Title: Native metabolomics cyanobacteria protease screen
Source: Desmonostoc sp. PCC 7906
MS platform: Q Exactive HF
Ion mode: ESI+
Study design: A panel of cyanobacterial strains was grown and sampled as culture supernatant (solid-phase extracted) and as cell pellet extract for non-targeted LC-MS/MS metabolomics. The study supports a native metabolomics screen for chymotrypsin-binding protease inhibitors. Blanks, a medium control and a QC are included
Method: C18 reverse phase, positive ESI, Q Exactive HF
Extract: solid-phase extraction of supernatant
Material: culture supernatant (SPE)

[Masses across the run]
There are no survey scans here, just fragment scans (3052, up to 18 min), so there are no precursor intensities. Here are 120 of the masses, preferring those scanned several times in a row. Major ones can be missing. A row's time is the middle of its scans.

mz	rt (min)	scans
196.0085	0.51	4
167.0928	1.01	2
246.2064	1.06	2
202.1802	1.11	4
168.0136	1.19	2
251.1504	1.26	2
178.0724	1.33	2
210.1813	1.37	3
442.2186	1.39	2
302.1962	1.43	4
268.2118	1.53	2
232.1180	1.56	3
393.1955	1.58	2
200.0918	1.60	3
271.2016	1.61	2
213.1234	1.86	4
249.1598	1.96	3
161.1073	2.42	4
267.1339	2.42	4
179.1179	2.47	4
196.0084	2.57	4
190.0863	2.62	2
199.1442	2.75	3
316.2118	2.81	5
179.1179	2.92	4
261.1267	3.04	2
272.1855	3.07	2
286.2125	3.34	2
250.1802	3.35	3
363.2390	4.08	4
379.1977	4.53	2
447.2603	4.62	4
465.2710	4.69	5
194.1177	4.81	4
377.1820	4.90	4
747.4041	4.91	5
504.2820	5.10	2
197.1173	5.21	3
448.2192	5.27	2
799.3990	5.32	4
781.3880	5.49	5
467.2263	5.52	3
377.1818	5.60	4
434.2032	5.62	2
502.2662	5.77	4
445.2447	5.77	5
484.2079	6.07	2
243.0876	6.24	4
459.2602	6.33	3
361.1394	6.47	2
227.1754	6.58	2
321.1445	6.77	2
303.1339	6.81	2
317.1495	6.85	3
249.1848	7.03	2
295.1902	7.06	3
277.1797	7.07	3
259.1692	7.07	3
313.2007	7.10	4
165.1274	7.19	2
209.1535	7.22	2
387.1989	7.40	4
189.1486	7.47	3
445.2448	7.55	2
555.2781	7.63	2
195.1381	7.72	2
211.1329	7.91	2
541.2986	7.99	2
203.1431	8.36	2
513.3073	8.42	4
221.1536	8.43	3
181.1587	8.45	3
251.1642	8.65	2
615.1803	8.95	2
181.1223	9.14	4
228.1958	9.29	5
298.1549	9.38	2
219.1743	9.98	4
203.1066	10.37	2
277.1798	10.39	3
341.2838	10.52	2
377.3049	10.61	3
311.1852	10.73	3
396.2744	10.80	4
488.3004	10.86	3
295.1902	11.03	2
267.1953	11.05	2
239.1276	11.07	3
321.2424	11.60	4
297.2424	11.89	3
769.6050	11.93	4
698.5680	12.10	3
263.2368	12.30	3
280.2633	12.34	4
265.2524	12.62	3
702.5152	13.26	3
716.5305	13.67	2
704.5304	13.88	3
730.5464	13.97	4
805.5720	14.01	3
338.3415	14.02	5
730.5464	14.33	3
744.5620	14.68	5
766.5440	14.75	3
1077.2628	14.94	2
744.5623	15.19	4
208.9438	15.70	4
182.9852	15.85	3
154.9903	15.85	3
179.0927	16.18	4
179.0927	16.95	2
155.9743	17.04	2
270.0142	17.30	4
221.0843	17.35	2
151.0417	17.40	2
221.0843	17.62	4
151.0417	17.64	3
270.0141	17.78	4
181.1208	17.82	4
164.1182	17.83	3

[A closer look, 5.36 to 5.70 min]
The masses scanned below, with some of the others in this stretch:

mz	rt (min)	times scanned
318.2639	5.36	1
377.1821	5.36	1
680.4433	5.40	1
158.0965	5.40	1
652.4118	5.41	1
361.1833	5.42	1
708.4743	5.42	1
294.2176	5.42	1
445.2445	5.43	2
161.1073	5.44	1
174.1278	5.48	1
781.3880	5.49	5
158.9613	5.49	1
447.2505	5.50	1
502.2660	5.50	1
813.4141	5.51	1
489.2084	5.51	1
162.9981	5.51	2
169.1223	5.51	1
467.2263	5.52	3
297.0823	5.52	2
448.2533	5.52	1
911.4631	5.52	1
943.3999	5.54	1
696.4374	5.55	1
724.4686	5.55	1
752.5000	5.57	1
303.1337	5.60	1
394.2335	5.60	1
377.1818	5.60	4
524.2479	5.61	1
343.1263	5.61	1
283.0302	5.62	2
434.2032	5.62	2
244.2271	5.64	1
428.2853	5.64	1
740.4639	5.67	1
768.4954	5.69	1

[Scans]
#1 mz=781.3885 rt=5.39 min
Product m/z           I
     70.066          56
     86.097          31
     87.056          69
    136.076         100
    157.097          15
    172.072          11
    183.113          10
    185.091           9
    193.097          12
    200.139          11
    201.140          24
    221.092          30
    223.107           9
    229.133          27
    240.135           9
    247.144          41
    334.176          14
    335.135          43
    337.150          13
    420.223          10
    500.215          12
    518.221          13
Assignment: Best ion formula, uncertain: C38H53N8O10+. Confidence 0.65.
Peaks: m/z 70.066 C4H8N+; m/z 86.097 C5H12N+; m/z 87.056 C3H7N2O+; m/z 136.076 C8H10NO+; m/z 157.097 C7H13N2O2+; m/z 172.072 C6H10N3O3+; m/z 183.113 C9H15N2O2+; m/z 193.097 C10H13N2O2+; m/z 200.139 C9H18N3O2+; m/z 201.140 C13H17N2+; m/z 221.092 C11H13N2O3+; m/z 223.107 C11H15N2O3+; m/z 229.133 C14H17N2O+; m/z 240.135 C11H18N3O3+; m/z 247.144 C14H19N2O2+; m/z 335.135 C14H23O9+; m/z 337.150 C14H25O9+; m/z 420.223 C19H34NO9+; m/z 500.215 C24H30N5O7+; m/z 518.221 C19H32N7O10+

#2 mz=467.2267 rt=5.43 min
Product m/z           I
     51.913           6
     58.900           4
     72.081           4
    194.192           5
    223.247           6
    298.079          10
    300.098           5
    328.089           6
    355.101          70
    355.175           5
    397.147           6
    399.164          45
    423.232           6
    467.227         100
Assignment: Losses from the precursor: C5H8 to 399.164. By mass alone: 72.081 C4H10N+. No confident formula. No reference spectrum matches.

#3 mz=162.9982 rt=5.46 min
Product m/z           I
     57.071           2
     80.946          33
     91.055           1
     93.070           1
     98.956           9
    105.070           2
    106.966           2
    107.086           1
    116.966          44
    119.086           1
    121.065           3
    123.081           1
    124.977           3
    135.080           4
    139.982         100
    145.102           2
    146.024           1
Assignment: Likely inorganic or metal-containing ion. Confidence 0.80.

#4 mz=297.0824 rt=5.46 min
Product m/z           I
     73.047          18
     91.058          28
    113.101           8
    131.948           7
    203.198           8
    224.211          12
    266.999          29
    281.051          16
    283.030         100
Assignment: Likely iron adduct ion: FeC10H25O4S+. Confidence 0.68.

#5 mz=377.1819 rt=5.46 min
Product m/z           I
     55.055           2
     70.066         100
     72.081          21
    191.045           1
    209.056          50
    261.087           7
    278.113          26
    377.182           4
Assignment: Ranked ion formulas (unconfirmed): C18H25N4O5+ 0.73. If right, neutral C18H24N4O5, [M+H]+. Assuming C18H25N4O5+: fragment formulas: 278.113 C13H16N3O4+, 261.087 C13H13N2O4+, 209.056 C9H9N2O4+, 72.081 C4H10N+, 70.066 C4H8N+. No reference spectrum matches.

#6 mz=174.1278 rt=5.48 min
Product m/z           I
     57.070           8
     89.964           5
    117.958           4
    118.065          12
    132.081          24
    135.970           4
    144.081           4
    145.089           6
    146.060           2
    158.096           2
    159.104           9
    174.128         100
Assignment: Tentatively 2,2,4-Trimethyl-1,2-dihydroquinoline, CC1=CC(C)(C)Nc2ccccc21 (C12H15N, [M+H]+). Confidence 0.64.
Peaks: m/z 57.070 C4H9+ loss of C8H7N; m/z 118.065 C8H8N+ loss of C4H8; m/z 132.081 C9H10N+ loss of C3H6; m/z 144.081 C10H10N+ loss of C2H6; m/z 145.089 C10H11N+•; m/z 158.096 C11H12N+ loss of CH4; m/z 159.104 C11H13N+•; m/z 174.128 precursor
Chance of each structure for C12H15N [M+H]+: 2,2,4-Trimethyl-1,2-dihydroquinoline, CC1=CC(C)(C)Nc2ccccc21 (0.64); 3-tert-butyl-1H-indole, CC(C)(C)c1c[nH]c2ccccc12 (0.06); 2-tert-butyl-3H-indole, CC(C)(C)C1=Nc2ccccc2C1 (0.04); not listed (0.26)

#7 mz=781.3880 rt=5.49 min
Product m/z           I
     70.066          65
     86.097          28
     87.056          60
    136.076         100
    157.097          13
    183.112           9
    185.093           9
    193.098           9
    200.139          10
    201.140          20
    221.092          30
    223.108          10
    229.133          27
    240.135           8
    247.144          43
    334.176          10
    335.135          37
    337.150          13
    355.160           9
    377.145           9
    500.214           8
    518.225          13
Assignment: Best ion formula, uncertain: C38H53N8O10+. Confidence 0.65.
Peaks: m/z 70.066 C4H8N+; m/z 86.097 C5H12N+; m/z 87.056 C3H7N2O+; m/z 136.076 C8H10NO+; m/z 157.097 C7H13N2O2+; m/z 183.112 C9H15N2O2+; m/z 185.093 C8H13N2O3+; m/z 193.098 C10H13N2O2+; m/z 200.139 C9H18N3O2+; m/z 201.140 C13H17N2+; m/z 221.092 C11H13N2O3+; m/z 223.108 C11H15N2O3+; m/z 229.133 C14H17N2O+; m/z 240.135 C11H18N3O3+; m/z 247.144 C14H19N2O2+; m/z 337.150 C14H25O9+; m/z 355.160 C14H27O10+; m/z 377.145 C16H25O10+

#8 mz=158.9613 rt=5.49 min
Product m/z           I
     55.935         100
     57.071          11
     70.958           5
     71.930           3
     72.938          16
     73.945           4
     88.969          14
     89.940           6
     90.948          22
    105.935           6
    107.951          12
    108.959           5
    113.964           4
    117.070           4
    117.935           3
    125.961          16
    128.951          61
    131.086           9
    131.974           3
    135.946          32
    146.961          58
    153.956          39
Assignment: Likely salt cluster ion. Confidence 0.80.

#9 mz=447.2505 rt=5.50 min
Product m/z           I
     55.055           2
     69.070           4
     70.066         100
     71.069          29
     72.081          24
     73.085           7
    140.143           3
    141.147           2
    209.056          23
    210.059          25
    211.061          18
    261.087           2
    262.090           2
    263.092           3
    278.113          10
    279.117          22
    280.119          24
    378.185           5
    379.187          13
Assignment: By mass alone: 72.081 C4H10N+, 70.066 C4H8N+. No confident formula. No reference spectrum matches.

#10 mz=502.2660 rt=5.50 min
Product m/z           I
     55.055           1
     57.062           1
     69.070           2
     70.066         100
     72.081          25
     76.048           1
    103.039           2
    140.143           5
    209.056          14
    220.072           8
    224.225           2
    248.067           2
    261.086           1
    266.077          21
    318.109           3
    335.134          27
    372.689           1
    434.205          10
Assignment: Likely formula C25H35N5O6 ([M+H]+, ion C25H36N5O6+). Confidence 0.80. Likely class: Carboxylic acids and derivatives.
Peaks: m/z 70.066 C4H8N+; m/z 72.081 C4H10N+; m/z 140.143 C9H18N+; m/z 209.056 C9H9N2O4+; m/z 220.072 C10H10N3O3+; m/z 266.077 C11H12N3O5+; m/z 434.205 C20H28N5O6+ loss of C5H8
Chance of each structure for C25H35N5O6 [M+H]+: C=CC(C)(C)NC(C(=O)N1CCCC1c1nc(-c2nc(C(=O)NCC(=O)O)c(C)o2)c(C)o1)C(C)C (in silico) (0.15); not listed (0.85)

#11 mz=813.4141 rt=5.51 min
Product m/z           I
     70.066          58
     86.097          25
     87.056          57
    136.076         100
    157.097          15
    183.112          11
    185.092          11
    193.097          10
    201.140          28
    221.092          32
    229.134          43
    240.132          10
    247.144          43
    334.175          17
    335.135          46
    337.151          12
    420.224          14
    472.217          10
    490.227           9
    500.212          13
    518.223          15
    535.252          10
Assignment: Best ion formula, uncertain: C39H57N8O11+. Confidence 0.53.
Peaks: m/z 70.066 C4H8N+; m/z 86.097 C5H12N+; m/z 87.056 C3H7N2O+; m/z 136.076 C8H10NO+; m/z 157.097 C7H13N2O2+; m/z 183.112 C9H15N2O2+; m/z 185.092 C6H11N5O2+•; m/z 193.097 C10H13N2O2+; m/z 201.140 C13H17N2+; m/z 221.092 C11H13N2O3+; m/z 229.134 C14H17N2O+; m/z 240.132 C6H18N5O5+; m/z 247.144 C14H19N2O2+; m/z 337.151 C15H21N4O5+; m/z 490.227 C18H32N7O9+; m/z 500.212 C19H30N7O9+; m/z 518.223 C19H32N7O10+; m/z 535.252 C24H35N6O8+

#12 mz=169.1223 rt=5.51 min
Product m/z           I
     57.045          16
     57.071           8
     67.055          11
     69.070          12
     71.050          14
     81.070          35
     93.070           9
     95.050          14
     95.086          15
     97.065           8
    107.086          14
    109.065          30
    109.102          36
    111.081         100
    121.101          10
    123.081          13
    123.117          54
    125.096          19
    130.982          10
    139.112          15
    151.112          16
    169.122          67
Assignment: Ion formula C10H17O2+; adduct and structure open. Confidence 1.00.
Peaks: m/z 57.071 C4H9+ loss of C6H8O2; m/z 67.055 C5H7+ loss of C5H10O2; m/z 69.070 C5H9+ loss of C5H8O2; m/z 71.050 C4H7O+ loss of C6H10O; m/z 81.070 C6H9+ loss of C4H8O2; m/z 93.070 C7H9+ loss of C3H8O2; m/z 95.050 C6H7O+ loss of C4H10O; m/z 95.086 C7H11+ loss of C3H6O2; m/z 97.065 C6H9O+ loss of C4H8O; m/z 107.086 C8H11+ loss of C2H6O2; m/z 109.065 C7H9O+ loss of C3H8O; m/z 109.102 C8H13+ loss of C2H4O2; m/z 111.081 C7H11O+ loss of C3H6O; m/z 121.101 C9H13+ loss of CH4O2; m/z 123.081 C8H11O+ loss of C2H6O; m/z 123.117 C9H15+ loss of CH2O2; m/z 125.096 C8H13O+ loss of C2H4O; m/z 139.112 C9H15O+ loss of CH2O; m/z 151.112 C10H15O+ loss of H2O; m/z 169.122 precursor

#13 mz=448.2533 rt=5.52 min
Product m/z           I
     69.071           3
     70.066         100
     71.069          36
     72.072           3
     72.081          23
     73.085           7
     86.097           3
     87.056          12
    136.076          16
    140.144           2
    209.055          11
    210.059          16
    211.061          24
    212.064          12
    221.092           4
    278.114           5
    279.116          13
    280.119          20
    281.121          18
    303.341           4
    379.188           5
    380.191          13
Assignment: Losses from the precursor: C5H8 to 380.191. By mass alone: 136.076 C8H10NO+, 87.056 C3H7N2O+, 72.081 C4H10N+, 70.066 C4H8N+. No confident formula. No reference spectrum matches.

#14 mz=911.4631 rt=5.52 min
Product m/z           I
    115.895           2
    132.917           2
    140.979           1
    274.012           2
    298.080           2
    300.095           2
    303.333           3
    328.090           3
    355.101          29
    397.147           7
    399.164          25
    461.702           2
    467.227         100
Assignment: Likely formula C23H32N4O5 ([2M+Na]+, ion C46H64N8NaO10+). This ion alone may not settle the call. Confidence 0.81.

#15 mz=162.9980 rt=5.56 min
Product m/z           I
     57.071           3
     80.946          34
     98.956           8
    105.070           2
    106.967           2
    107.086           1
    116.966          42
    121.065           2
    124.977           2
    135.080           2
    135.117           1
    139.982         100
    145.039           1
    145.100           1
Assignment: Likely inorganic or metal-containing ion. Confidence 0.80.

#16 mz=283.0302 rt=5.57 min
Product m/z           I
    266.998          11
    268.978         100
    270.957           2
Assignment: Likely inorganic or metal-containing ion. Confidence 0.80.

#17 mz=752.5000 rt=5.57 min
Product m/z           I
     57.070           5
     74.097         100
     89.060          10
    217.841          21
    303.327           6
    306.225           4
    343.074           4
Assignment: By mass alone: 89.060 C4H9O2+, 74.097 C4H12N+, 57.070 C4H9+. No confident formula. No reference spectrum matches.

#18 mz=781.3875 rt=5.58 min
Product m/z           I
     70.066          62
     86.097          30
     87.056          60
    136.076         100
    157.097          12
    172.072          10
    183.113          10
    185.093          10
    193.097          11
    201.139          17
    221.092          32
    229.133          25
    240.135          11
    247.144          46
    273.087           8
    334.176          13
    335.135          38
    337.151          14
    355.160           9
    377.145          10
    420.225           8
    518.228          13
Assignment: Best ion formula, uncertain: C38H53N8O10+. Confidence 0.65.
Peaks: m/z 70.066 C4H8N+; m/z 86.097 C5H12N+; m/z 87.056 C3H7N2O+; m/z 136.076 C8H10NO+; m/z 157.097 C7H13N2O2+; m/z 172.072 C6H10N3O3+; m/z 183.113 C9H15N2O2+; m/z 185.093 C8H13N2O3+; m/z 193.097 C10H13N2O2+; m/z 201.139 C13H17N2+; m/z 221.092 C11H13N2O3+; m/z 240.135 C11H18N3O3+; m/z 247.144 C14H19N2O2+; m/z 334.176 C15H22N6O3+•; m/z 337.151 C15H21N4O5+; m/z 355.160 C14H27O10+

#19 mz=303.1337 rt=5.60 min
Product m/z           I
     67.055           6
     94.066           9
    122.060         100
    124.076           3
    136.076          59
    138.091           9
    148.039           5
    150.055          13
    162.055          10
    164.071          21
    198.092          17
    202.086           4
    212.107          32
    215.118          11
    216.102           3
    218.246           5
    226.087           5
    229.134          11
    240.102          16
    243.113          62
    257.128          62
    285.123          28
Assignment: Ion formula C16H19N2O4+; adduct and structure open. Confidence 1.00.
Peaks: m/z 67.055 C5H7+; m/z 94.066 C6H8N+; m/z 122.060 C7H8NO+ loss of C9H11NO3; m/z 136.076 C8H10NO+ loss of C8H9NO3; m/z 138.091 C8H12NO+ loss of C8H7NO3; m/z 148.039 C8H6NO2+ loss of C8H13NO2; m/z 150.055 C8H8NO2+ loss of C8H11NO2; m/z 162.055 C9H8NO2+ loss of C7H11NO2; m/z 164.071 C9H10NO2+ loss of C7H9NO2; m/z 198.092 C13H12NO+ loss of C3H7NO3; m/z 212.107 C14H14NO+ loss of C2H5NO3; m/z 215.118 C13H15N2O+ loss of C3H4O3; m/z 226.087 C14H12NO2+ loss of C2H7NO2; m/z 229.134 C14H17N2O+ loss of C2H2O3; m/z 240.102 C15H14NO2+ loss of CH5NO2; m/z 243.113 C14H15N2O2+ loss of C2H4O2; m/z 257.128 C15H17N2O2+ loss of CH2O2; m/z 285.123 C16H17N2O3+ loss of H2O

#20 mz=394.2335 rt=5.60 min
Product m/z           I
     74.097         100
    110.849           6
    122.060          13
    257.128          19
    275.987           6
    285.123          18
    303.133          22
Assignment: By mass alone: 122.060 C7H8NO+, 74.097 C4H12N+. Ranked ion formulas (unconfirmed): C20H32N3O5+ 0.12. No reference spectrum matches.

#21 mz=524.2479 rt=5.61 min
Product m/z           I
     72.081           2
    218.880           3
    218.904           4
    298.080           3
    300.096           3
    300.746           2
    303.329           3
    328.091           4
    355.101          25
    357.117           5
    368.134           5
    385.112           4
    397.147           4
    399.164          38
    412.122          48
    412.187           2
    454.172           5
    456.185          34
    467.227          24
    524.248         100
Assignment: Likely formula C25H35N5O6 ([M+Na]+, ion C25H35N5NaO6+). Confidence 0.74. Likely class: Carboxylic acids and derivatives. This ion alone may not settle the call.
Peaks: m/z 298.080 C13H13N3NaO4+; m/z 300.096 C13H15N3NaO4+; m/z 328.091 C14H15N3NaO5+ loss of C11H20N2O; m/z 357.117 C15H18N4NaO5+ loss of C10H17NO; m/z 368.134 C16H19N5NaO4+ loss of C9H16O2; m/z 399.164 C18H24N4NaO5+ loss of C7H11NO; m/z 412.187 C22H26N3O5+ loss of C3H9N2NaO; m/z 454.172 C20H25N5NaO6+ loss of C5H10; m/z 456.185 C20H27N5NaO6+ loss of C5H8; m/z 467.227 C23H32N4NaO5+ loss of C2H3NO; m/z 524.248 precursor

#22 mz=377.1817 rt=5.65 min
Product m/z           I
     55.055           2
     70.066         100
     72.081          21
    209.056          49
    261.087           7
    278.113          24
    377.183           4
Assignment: By mass alone: 72.081 C4H10N+, 70.066 C4H8N+. Ranked ion formulas (unconfirmed): C18H25N4O5+ 0.43. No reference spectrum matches.

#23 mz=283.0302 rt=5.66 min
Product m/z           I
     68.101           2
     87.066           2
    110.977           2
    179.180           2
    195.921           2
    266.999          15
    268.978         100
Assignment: Likely inorganic or metal-containing ion. Confidence 0.65.

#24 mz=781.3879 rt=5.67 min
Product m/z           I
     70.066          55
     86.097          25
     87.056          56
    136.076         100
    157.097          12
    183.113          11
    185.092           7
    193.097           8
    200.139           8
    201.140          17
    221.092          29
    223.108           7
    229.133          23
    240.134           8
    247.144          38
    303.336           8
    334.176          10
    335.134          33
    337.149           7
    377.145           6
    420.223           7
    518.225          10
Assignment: Best ion formula, uncertain: C38H53N8O10+. Confidence 0.65.
Peaks: m/z 70.066 C4H8N+; m/z 86.097 C5H12N+; m/z 87.056 C3H7N2O+; m/z 136.076 C8H10NO+; m/z 157.097 C7H13N2O2+; m/z 183.113 C9H15N2O2+; m/z 201.140 C13H17N2+; m/z 221.092 C11H13N2O3+; m/z 223.108 C11H15N2O3+; m/z 229.133 C14H17N2O+; m/z 335.134 C14H23O9+; m/z 377.145 C16H25O10+; m/z 518.225 C24H32N5O8+

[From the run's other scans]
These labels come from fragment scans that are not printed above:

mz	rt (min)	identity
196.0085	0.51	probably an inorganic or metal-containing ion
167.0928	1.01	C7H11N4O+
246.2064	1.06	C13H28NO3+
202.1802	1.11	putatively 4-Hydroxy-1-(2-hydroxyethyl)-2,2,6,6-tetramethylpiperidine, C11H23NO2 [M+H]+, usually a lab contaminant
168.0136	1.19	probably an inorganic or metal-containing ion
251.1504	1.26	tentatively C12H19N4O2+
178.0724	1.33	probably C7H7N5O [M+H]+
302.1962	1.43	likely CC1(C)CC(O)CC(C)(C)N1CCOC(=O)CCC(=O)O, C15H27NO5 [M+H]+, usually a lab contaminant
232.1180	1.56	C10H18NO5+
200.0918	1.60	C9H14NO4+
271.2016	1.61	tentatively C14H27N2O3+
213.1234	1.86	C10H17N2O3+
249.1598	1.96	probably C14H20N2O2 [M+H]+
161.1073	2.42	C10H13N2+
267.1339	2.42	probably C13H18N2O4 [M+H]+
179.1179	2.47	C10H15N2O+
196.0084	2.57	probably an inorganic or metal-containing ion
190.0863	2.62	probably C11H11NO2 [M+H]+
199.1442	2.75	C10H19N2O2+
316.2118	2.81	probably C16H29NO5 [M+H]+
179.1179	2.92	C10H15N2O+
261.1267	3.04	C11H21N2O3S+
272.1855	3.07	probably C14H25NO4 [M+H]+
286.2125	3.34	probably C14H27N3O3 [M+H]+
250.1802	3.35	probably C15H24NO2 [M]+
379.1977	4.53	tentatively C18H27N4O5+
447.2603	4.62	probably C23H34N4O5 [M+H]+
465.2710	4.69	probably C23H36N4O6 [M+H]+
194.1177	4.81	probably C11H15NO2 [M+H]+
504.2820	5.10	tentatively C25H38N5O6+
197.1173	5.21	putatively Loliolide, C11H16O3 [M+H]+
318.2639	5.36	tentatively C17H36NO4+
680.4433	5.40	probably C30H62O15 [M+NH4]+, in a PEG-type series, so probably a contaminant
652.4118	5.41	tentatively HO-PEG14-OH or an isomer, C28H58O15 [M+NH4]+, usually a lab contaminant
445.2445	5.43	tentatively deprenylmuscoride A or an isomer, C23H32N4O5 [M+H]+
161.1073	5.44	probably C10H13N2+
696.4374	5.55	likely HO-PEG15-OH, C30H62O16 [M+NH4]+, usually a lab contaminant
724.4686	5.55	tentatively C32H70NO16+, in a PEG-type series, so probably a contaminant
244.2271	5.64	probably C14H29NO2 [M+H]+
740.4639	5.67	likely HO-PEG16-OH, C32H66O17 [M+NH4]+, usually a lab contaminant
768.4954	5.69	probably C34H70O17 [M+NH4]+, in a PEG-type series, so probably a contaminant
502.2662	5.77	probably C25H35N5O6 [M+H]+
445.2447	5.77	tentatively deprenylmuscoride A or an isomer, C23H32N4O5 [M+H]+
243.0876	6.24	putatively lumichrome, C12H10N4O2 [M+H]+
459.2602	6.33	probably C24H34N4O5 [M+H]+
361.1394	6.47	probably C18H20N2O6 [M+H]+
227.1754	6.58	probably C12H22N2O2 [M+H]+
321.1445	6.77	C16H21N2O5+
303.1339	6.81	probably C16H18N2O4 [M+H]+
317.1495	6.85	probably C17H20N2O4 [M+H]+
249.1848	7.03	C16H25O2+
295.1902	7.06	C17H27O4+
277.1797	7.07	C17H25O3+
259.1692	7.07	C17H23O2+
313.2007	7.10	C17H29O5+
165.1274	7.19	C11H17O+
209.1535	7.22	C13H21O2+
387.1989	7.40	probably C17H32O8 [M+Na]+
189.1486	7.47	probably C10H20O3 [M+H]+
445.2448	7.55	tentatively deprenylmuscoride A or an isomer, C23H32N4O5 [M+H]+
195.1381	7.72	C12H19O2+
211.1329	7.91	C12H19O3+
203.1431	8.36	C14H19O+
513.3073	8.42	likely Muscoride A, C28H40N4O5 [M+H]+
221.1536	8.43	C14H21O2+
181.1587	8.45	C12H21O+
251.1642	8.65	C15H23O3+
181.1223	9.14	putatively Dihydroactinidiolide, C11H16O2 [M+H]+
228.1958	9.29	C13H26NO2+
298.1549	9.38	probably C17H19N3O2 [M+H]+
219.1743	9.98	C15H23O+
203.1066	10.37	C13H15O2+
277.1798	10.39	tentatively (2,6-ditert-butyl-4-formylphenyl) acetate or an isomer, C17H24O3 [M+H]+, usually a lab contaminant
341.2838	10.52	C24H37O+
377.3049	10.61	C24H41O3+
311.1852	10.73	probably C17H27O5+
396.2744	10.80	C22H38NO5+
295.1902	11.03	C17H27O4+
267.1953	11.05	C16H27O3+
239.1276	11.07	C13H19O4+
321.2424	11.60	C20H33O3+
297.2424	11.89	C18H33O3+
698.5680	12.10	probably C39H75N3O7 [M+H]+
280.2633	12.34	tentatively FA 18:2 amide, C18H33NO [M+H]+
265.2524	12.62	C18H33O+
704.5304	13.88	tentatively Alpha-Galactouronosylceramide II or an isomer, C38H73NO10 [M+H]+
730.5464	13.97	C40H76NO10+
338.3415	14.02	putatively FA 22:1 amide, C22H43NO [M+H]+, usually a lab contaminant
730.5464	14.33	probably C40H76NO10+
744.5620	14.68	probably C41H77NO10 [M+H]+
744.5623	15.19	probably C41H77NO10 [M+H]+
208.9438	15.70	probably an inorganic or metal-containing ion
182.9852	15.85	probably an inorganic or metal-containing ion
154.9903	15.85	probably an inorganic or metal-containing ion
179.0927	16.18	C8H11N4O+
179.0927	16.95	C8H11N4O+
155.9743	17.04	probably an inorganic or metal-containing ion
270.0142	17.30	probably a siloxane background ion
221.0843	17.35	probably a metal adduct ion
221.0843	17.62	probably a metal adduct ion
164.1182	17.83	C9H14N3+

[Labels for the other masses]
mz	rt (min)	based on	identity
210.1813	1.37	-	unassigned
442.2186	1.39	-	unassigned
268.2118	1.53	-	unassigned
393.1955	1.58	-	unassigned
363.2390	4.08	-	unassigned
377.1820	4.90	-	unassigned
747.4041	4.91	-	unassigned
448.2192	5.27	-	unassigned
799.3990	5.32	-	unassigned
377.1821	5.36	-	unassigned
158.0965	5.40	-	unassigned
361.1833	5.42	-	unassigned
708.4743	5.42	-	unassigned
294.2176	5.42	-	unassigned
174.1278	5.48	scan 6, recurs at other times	tentatively 2,2,4-Trimethyl-1,2-dihydroquinoline, C12H15N [M+H]+, usually a lab contaminant (perhaps background, or a peak's tail)
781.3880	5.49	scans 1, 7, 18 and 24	tentatively C38H53N8O10+
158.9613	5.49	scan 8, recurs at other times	probably a salt cluster ion (perhaps background, or a peak's tail)
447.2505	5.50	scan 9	unassigned
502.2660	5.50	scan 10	probably C25H35N5O6 [M+H]+
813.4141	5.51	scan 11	tentatively C39H57N8O11+
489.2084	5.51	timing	probably [M+2Na-H]+ of the molecule that gives 445.2445 (tentatively deprenylmuscoride A or an isomer)
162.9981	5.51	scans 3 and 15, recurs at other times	probably an inorganic or metal-containing ion (perhaps background, or a peak's tail)
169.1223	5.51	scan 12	C10H17O2+
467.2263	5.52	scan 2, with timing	probably [M+Na]+ of the molecule that gives 911.4631 (C23H32N4O5)
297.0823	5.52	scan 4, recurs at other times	probably an iron adduct ion (perhaps background, or a peak's tail)
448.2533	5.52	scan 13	unassigned
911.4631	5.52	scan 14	probably C23H32N4O5 [2M+Na]+
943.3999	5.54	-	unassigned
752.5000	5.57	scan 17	unassigned
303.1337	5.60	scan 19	C16H19N2O4+
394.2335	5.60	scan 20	unassigned
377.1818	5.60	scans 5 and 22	unassigned
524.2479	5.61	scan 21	probably C25H35N5O6 [M+Na]+
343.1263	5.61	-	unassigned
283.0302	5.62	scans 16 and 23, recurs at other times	probably an inorganic or metal-containing ion (perhaps background, or a peak's tail)
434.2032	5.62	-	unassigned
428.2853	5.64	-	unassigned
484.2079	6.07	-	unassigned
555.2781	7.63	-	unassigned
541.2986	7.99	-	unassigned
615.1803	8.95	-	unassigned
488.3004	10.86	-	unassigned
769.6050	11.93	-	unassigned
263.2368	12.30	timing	probably [M+H-NH3]+ of the molecule that gives 280.2633 (tentatively FA 18:2 amide)
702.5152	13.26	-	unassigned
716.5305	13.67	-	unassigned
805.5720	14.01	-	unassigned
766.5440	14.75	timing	probably [M+Na]+ of the molecule that gives 744.5620 (C41H77NO10)
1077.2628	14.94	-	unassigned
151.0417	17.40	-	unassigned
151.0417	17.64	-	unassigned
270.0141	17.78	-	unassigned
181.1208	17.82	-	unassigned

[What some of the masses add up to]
- At 5.43 min, 2 masses probably come from one molecule, tentatively deprenylmuscoride A or an isomer (C23H32N4O5): 445.2445 [M+H]+ and 489.2084 [M+2Na-H]+.
- At 5.52 min, 2 masses probably come from one molecule, C23H32N4O5: 911.4631 [2M+Na]+ and 467.2263 [M+Na]+.
- At 12.34 min, 2 masses probably come from one molecule, tentatively FA 18:2 amide (C18H33NO): 280.2633 [M+H]+ and 263.2368 [M+H-NH3]+.
- At 14.68 min, 2 masses probably come from one molecule, C41H77NO10: 744.5620 [M+H]+ and 766.5440 [M+Na]+.